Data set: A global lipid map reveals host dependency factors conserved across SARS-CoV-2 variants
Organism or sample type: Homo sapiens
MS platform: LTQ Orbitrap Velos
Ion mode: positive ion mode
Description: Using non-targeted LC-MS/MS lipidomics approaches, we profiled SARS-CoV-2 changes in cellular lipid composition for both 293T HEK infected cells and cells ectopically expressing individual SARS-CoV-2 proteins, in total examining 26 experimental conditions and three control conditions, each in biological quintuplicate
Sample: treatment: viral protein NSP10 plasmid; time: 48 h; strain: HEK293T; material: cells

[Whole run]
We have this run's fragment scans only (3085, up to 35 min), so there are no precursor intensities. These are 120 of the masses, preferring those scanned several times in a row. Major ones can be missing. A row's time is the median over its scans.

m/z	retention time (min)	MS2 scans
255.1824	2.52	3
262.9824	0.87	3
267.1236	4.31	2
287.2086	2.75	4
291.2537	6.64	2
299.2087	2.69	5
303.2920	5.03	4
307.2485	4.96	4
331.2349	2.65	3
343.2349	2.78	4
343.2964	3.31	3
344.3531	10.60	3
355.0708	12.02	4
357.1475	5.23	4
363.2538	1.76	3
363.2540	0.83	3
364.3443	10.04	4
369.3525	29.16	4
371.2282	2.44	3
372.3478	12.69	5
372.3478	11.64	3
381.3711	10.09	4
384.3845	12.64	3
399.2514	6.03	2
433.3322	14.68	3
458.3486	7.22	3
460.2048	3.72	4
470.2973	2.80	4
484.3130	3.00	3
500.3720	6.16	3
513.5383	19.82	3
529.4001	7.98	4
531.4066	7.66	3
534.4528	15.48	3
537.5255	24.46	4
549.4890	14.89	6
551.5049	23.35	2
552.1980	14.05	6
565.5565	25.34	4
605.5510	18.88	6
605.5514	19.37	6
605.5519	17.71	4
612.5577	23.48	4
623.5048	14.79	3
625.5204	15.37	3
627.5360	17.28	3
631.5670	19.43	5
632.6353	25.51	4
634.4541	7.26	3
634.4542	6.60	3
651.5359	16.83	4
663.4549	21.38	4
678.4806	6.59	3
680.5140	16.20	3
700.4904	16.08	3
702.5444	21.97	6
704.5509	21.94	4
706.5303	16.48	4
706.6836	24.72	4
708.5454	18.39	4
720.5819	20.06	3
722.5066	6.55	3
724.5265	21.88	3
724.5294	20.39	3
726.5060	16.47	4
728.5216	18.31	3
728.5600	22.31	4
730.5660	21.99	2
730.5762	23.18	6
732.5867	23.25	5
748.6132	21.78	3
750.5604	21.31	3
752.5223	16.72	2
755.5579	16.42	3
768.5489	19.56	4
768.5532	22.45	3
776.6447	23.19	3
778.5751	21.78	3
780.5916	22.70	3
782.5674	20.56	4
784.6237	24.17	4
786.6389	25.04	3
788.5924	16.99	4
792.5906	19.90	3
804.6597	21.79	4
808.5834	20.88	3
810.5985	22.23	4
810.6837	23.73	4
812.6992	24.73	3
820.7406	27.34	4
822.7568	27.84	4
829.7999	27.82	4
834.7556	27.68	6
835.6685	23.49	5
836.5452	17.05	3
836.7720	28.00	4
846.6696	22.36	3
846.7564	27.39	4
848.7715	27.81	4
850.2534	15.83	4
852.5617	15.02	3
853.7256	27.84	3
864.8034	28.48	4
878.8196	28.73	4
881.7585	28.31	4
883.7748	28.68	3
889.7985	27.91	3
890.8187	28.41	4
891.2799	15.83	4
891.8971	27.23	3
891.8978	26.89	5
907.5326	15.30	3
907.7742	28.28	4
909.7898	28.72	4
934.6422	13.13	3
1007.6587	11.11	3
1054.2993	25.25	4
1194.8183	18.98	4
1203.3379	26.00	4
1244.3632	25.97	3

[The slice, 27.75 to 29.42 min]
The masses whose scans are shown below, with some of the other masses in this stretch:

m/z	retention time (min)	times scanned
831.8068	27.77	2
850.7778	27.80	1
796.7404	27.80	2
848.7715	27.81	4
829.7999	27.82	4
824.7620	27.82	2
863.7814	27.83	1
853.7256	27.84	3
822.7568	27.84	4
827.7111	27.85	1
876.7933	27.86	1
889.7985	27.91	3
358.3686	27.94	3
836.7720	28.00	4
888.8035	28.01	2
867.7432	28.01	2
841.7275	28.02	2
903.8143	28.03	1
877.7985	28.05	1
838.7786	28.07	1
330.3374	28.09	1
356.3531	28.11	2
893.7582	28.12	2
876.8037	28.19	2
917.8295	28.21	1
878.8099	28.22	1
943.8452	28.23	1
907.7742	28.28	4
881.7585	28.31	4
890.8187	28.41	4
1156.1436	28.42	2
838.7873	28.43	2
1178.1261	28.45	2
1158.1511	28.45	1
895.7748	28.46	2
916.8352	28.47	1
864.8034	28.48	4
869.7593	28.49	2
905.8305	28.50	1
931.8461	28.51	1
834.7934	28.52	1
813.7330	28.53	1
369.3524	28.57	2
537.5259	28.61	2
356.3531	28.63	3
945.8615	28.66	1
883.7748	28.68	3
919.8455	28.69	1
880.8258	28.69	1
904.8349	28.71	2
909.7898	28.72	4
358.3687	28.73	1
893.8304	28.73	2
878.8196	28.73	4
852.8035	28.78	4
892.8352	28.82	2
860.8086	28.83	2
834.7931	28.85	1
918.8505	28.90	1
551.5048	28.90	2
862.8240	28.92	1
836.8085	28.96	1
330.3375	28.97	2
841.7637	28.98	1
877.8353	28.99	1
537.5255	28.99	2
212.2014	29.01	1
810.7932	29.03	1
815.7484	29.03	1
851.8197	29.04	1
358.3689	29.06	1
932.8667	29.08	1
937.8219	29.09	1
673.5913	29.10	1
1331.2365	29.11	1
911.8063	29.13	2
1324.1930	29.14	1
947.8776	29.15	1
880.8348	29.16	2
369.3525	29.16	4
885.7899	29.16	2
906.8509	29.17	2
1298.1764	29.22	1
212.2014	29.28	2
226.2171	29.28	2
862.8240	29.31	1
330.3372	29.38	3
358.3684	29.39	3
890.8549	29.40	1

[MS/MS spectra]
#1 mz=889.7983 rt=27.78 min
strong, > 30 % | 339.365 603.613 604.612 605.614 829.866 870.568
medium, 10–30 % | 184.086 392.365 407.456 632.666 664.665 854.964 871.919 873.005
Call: Ion formula probably C55H105N2O6+. This ion alone may not settle the call.

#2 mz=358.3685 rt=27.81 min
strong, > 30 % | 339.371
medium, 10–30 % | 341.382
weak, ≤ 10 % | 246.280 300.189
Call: Ion formula probably C22H48NO2+.

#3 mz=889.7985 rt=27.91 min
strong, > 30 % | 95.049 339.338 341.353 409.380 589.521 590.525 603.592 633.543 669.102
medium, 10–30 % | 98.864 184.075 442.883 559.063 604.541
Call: Ion formula probably C55H105N2O6+. This ion alone may not settle the call.

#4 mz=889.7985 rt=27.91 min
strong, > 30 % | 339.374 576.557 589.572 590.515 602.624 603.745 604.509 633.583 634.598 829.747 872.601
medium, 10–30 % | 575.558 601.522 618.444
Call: Ion formula probably C55H105N2O6+. This ion alone may not settle the call.

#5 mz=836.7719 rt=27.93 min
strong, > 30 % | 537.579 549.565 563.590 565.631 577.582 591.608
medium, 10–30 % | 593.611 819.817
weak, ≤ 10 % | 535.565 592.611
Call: Ion formula C52H102NO6+; adduct and structure open. This scan alone may not settle the call.

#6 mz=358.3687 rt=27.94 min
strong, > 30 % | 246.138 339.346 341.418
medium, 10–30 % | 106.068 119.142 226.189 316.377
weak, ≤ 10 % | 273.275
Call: Ion formula probably C22H48NO2+.

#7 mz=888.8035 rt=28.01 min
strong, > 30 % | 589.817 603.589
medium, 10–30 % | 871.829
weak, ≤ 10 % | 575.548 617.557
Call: Ion formula probably C56H106NO6+. This scan alone may not settle the call. Some main peaks are unassigned, so the spectrum may be mixed.

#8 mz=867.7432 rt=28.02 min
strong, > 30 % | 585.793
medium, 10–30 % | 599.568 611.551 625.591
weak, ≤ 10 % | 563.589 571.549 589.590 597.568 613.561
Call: Ion formula C54H100NaO6+; adduct and structure open. This scan alone may not settle the call. Some main peaks are unassigned, so the spectrum may be mixed.

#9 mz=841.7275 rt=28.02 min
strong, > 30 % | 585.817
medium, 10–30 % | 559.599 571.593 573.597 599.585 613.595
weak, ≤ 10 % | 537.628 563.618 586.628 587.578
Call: Ion formula C52H98NaO6+; adduct and structure open. This scan alone may not settle the call. Some main peaks are unassigned, so the spectrum may be mixed.

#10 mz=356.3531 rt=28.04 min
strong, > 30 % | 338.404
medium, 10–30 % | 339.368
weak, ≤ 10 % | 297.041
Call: Ion formula C22H46NO2+; adduct and structure open. Some main peaks are unassigned, so the spectrum may be mixed.

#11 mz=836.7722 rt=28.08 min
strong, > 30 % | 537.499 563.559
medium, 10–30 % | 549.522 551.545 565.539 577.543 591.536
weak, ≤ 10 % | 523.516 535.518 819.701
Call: Ion formula probably C52H102NO6+. This scan alone may not settle the call.

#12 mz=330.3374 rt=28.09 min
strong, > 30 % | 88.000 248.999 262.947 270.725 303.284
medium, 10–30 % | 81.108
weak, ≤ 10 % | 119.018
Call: Ion formula probably C20H44NO2+. Some main peaks are unassigned, so the spectrum may be mixed.

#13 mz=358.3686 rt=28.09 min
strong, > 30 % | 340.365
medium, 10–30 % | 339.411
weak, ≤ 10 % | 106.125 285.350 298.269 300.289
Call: Ion formula probably C22H48NO2+. Some main peaks are unassigned, so the spectrum may be mixed.

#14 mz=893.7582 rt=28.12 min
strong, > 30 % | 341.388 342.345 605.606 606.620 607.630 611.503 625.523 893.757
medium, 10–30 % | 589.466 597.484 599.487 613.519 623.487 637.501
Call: Ion formula probably C56H102NaO6+. This scan alone may not settle the call.

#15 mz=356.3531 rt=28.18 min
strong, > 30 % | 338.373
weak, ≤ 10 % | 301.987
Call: Ion formula C22H46NO2+; adduct and structure open. Some main peaks are unassigned, so the spectrum may be mixed.

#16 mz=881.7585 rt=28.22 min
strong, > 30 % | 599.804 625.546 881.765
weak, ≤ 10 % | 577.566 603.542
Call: Ion formula C55H102NaO6+; adduct and structure open. This scan alone may not settle the call. Some main peaks are unassigned, so the spectrum may be mixed.

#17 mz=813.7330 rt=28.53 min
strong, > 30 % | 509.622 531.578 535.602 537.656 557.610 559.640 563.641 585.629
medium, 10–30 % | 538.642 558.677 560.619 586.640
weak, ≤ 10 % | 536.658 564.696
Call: Ion formula probably C51H98NaO5+. This ion alone may not settle the call.

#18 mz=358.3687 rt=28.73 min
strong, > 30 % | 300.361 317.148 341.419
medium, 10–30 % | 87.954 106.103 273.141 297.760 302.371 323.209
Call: Ion formula probably C22H48NO2+.

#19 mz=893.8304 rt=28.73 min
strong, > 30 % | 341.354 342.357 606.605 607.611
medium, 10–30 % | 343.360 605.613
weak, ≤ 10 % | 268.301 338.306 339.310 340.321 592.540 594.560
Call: Ion formula probably C55H109N2O6+. This ion alone may not settle the call. (p = 0.67).
Fragment ions:
  m/z 341.354 C21H45N2O+
  m/z 340.321 C21H42NO2+
  m/z 338.306 C21H40NO2+
  m/z 268.301 C18H38N+

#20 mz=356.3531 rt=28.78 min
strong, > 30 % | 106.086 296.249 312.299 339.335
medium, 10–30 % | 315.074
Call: Ion formula probably C22H46NO2+.

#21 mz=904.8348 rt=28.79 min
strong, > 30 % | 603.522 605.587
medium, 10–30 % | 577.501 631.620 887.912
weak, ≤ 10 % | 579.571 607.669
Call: Ion formula C57H110NO6+; adduct and structure open. (p = 0.98). Likely class: Glycerolipids. This scan alone may not settle the call.
Fragment ions:
  m/z 605.587 C40H77O3+
  m/z 603.522 C38H69NO4+•
  m/z 579.571 C38H75O3+

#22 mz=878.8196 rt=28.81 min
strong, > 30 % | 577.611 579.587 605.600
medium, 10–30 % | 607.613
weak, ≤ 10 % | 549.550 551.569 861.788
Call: Ion formula probably C55H108NO6+. This scan alone may not settle the call.

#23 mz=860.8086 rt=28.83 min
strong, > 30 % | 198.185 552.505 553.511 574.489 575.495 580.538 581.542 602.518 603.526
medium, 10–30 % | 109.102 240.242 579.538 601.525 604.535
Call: Ion formula probably C55H106NO5+.

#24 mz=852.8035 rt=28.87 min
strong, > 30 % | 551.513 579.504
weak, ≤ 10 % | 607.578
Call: Ion formula probably C53H106NO6+. Some main peaks are unassigned, so the spectrum may be mixed.

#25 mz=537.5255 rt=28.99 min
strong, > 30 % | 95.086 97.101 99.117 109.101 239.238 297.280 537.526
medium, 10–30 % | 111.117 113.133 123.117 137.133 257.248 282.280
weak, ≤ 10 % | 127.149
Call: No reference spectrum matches. Formula candidates: C35H69O3+ 0.85. If right, neutral C35H68O3, [M+H]+. Under C35H69O3+: assigned product ions: 297.280 C19H37O2+, 257.248 C16H33O2+, 239.238 C16H31O+, 137.133 C10H17+, 127.149 C9H19+, 123.117 C9H15+, 113.133 C8H17+, 111.117 C8H15+, 109.101 C8H13+, 99.117 C7H15+, 97.101 C7H13+, 95.086 C7H11+.

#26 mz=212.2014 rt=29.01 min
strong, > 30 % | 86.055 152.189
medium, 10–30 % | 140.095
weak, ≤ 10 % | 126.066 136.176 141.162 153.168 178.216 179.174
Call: Ion formula probably C13H26NO+. This scan alone may not settle the call. Some main peaks are unassigned, so the spectrum may be mixed.

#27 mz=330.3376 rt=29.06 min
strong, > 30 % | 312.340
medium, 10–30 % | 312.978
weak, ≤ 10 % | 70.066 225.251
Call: Ion formula probably C20H44NO2+. Some main peaks are unassigned, so the spectrum may be mixed.

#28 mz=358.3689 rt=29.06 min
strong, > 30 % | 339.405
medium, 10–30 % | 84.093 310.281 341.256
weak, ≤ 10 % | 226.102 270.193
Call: Ion formula probably C22H48NO2+.

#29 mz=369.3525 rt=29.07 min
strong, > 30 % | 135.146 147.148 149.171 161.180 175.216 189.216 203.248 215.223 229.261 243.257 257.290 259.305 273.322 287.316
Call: Ion formula C27H45+; adduct and structure open. This scan alone may not settle the call. Some main peaks are unassigned, so the spectrum may be mixed.

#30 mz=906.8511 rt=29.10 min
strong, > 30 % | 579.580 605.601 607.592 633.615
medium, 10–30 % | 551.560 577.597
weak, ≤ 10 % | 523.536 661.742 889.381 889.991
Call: Ion formula probably C57H112NO6+.

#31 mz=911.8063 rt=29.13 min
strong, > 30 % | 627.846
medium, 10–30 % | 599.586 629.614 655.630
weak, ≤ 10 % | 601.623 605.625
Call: Ion formula C57H108NaO6+; adduct and structure open. This scan alone may not settle the call. Some main peaks are unassigned, so the spectrum may be mixed.

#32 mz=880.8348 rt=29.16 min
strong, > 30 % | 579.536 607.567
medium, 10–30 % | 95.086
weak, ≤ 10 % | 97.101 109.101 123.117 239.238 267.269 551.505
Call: [M+NH4]+ of TG 52:0, C55H106O6 (rule-based lipid annotation).
Fragment ions:
  m/z 607.567 C39H75O4+
  m/z 579.536 C37H71O4+
  m/z 551.505 C35H67O4+
  m/z 267.269 C18H35O+
  m/z 239.238 C16H31O+
  m/z 123.117 C9H15+
  m/z 109.101 C8H13+
  m/z 97.101 C7H13+
  m/z 95.086 C7H11+

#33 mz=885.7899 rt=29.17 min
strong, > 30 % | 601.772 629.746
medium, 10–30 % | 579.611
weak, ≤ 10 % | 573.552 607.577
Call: Elutes with scan 32, and together they fit one molecule, C55H106O6, as [M+NH4]+ there and [M+Na]+ here. So this ion is probably C55H106NaO6+.

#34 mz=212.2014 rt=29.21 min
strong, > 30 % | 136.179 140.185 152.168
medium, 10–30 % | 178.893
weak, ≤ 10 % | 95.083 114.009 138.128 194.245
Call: Ion formula probably C13H26NO+. This scan alone may not settle the call. Some main peaks are unassigned, so the spectrum may be mixed.

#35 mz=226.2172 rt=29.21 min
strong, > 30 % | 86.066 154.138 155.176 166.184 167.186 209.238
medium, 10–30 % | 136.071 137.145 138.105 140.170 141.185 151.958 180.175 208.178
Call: Ion formula probably C14H28NO+. This scan alone may not settle the call. Some main peaks are unassigned, so the spectrum may be mixed.

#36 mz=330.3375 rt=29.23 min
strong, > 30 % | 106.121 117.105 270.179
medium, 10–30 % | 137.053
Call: Ion formula probably C20H44NO2+. Some main peaks are unassigned, so the spectrum may be mixed.

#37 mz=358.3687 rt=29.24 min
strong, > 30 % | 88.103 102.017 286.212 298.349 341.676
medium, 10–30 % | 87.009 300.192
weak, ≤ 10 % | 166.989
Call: Ion formula probably C22H48NO2+. Some main peaks are unassigned, so the spectrum may be mixed.

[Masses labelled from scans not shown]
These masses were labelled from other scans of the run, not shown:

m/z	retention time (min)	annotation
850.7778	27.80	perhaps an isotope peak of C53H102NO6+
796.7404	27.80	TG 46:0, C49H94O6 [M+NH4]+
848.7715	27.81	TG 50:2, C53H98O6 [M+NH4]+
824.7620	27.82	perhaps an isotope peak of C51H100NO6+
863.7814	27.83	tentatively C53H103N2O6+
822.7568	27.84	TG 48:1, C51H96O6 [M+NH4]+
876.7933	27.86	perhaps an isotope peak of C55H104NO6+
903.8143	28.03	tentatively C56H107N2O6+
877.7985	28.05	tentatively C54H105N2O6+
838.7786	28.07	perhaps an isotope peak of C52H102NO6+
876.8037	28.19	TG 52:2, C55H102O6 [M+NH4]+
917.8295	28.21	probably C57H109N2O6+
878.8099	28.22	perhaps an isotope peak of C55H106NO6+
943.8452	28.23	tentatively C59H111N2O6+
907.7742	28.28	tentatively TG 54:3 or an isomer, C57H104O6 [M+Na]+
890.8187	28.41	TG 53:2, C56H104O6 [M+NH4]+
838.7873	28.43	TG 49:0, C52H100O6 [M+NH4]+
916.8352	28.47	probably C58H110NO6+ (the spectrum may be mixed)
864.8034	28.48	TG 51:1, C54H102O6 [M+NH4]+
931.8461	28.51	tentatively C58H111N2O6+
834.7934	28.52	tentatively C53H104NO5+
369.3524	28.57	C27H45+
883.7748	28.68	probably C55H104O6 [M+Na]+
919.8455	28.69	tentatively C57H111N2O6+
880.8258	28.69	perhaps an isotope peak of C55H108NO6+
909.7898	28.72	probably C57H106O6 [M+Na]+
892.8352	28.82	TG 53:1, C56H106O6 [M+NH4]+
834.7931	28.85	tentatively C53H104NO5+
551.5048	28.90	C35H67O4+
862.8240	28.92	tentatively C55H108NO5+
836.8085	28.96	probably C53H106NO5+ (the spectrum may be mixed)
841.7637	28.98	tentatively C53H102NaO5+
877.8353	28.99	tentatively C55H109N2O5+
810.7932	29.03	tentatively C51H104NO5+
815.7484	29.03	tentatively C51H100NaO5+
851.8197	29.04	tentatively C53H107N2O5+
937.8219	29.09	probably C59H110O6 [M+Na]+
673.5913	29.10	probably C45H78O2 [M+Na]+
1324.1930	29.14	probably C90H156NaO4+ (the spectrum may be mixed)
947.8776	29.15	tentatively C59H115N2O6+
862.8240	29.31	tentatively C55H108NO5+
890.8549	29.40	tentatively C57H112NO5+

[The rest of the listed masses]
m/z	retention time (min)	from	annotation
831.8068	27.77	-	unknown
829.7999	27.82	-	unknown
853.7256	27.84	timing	probably [M+Na]+ of the molecule that gives 848.7715 (TG 50:2)
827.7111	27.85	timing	probably [M+Na]+ of the molecule that gives 822.7568 (TG 48:1)
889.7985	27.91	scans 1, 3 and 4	tentatively C55H105N2O6+
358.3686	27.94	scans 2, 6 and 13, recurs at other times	tentatively C22H48NO2+ (perhaps background, or a peak's tail)
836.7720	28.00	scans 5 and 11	probably C52H102NO6+
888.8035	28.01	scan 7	tentatively C56H106NO6+ (the spectrum may be mixed)
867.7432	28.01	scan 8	probably C54H100NaO6+ (the spectrum may be mixed)
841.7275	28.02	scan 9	probably C52H98NaO6+ (the spectrum may be mixed)
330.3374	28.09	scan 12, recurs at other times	tentatively C20H44NO2+ (the spectrum may be mixed) (perhaps background, or a peak's tail)
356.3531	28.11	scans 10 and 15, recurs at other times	probably C22H46NO2+ (the spectrum may be mixed) (perhaps background, or a peak's tail)
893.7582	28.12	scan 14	tentatively C56H102NaO6+
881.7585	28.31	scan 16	probably C55H102NaO6+ (the spectrum may be mixed)
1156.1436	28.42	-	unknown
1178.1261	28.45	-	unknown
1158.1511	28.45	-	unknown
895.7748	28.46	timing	probably [M+Na]+ of the molecule that gives 890.8187 (TG 53:2)
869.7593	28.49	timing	probably [M+Na]+ of the molecule that gives 864.8034 (TG 51:1)
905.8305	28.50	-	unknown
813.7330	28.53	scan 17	tentatively C51H98NaO5+
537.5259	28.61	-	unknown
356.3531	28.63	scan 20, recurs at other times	tentatively C22H46NO2+ (perhaps background, or a peak's tail)
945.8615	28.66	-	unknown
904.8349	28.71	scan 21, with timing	probably [M+NH4]+ of the molecule that gives 909.7898 (C57H106O6)
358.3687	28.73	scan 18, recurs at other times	tentatively C22H48NO2+ (perhaps background, or a peak's tail)
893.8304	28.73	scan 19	tentatively C55H109N2O6+
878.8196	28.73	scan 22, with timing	probably [M+NH4]+ of the molecule that gives 883.7748 (C55H104O6)
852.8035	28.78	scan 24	tentatively C53H106NO6+ (the spectrum may be mixed)
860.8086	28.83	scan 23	tentatively C55H106NO5+
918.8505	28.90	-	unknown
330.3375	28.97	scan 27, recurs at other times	tentatively C20H44NO2+ (the spectrum may be mixed) (perhaps background, or a peak's tail)
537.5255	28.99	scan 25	unknown
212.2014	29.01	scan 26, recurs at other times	tentatively C13H26NO+ (the spectrum may be mixed) (perhaps background, or a peak's tail)
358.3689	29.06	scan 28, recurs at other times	tentatively C22H48NO2+ (perhaps background, or a peak's tail)
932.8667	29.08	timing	probably [M+NH4]+ of the molecule that gives 937.8219 (C59H110O6)
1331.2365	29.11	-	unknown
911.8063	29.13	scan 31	probably C57H108NaO6+ (the spectrum may be mixed)
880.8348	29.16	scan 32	TG 52:0, C55H106O6 [M+NH4]+
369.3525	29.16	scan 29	probably C27H45+ (the spectrum may be mixed)
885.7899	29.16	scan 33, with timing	probably [M+Na]+ of the molecule that gives 880.8348 (TG 52:0)
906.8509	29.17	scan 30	tentatively C57H112NO6+
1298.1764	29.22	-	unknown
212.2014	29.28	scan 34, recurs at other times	tentatively C13H26NO+ (the spectrum may be mixed) (perhaps background, or a peak's tail)
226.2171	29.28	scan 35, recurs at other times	tentatively C14H28NO+ (the spectrum may be mixed) (perhaps background, or a peak's tail)
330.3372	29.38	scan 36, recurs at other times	tentatively C20H44NO2+ (the spectrum may be mixed) (perhaps background, or a peak's tail)
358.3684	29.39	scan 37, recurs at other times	tentatively C22H48NO2+ (the spectrum may be mixed) (perhaps background, or a peak's tail)

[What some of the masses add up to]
- At 27.81 min, 2 masses probably come from one molecule, TG 50:2 (C53H98O6): 848.7715 [M+NH4]+ and 853.7256 [M+Na]+.
- At 27.84 min, 2 masses probably come from one molecule, TG 48:1 (C51H96O6): 822.7568 [M+NH4]+ and 827.7111 [M+Na]+.
- At 28.41 min, 2 masses probably come from one molecule, TG 53:2 (C56H104O6): 890.8187 [M+NH4]+ and 895.7748 [M+Na]+.
- At 28.48 min, 2 masses probably come from one molecule, TG 51:1 (C54H102O6): 864.8034 [M+NH4]+ and 869.7593 [M+Na]+.
- At 28.68 min, 2 masses probably come from one molecule, C55H104O6: 883.7748 [M+Na]+ and 878.8196 [M+NH4]+.
- At 28.72 min, 2 masses probably come from one molecule, C57H106O6: 909.7898 [M+Na]+ and 904.8349 [M+NH4]+.
- At 29.09 min, 2 masses probably come from one molecule, C59H110O6: 937.8219 [M+Na]+ and 932.8667 [M+NH4]+.
- At 29.16 min, 2 masses probably come from one molecule, TG 52:0 (C55H106O6): 880.8348 [M+NH4]+ and 885.7899 [M+Na]+.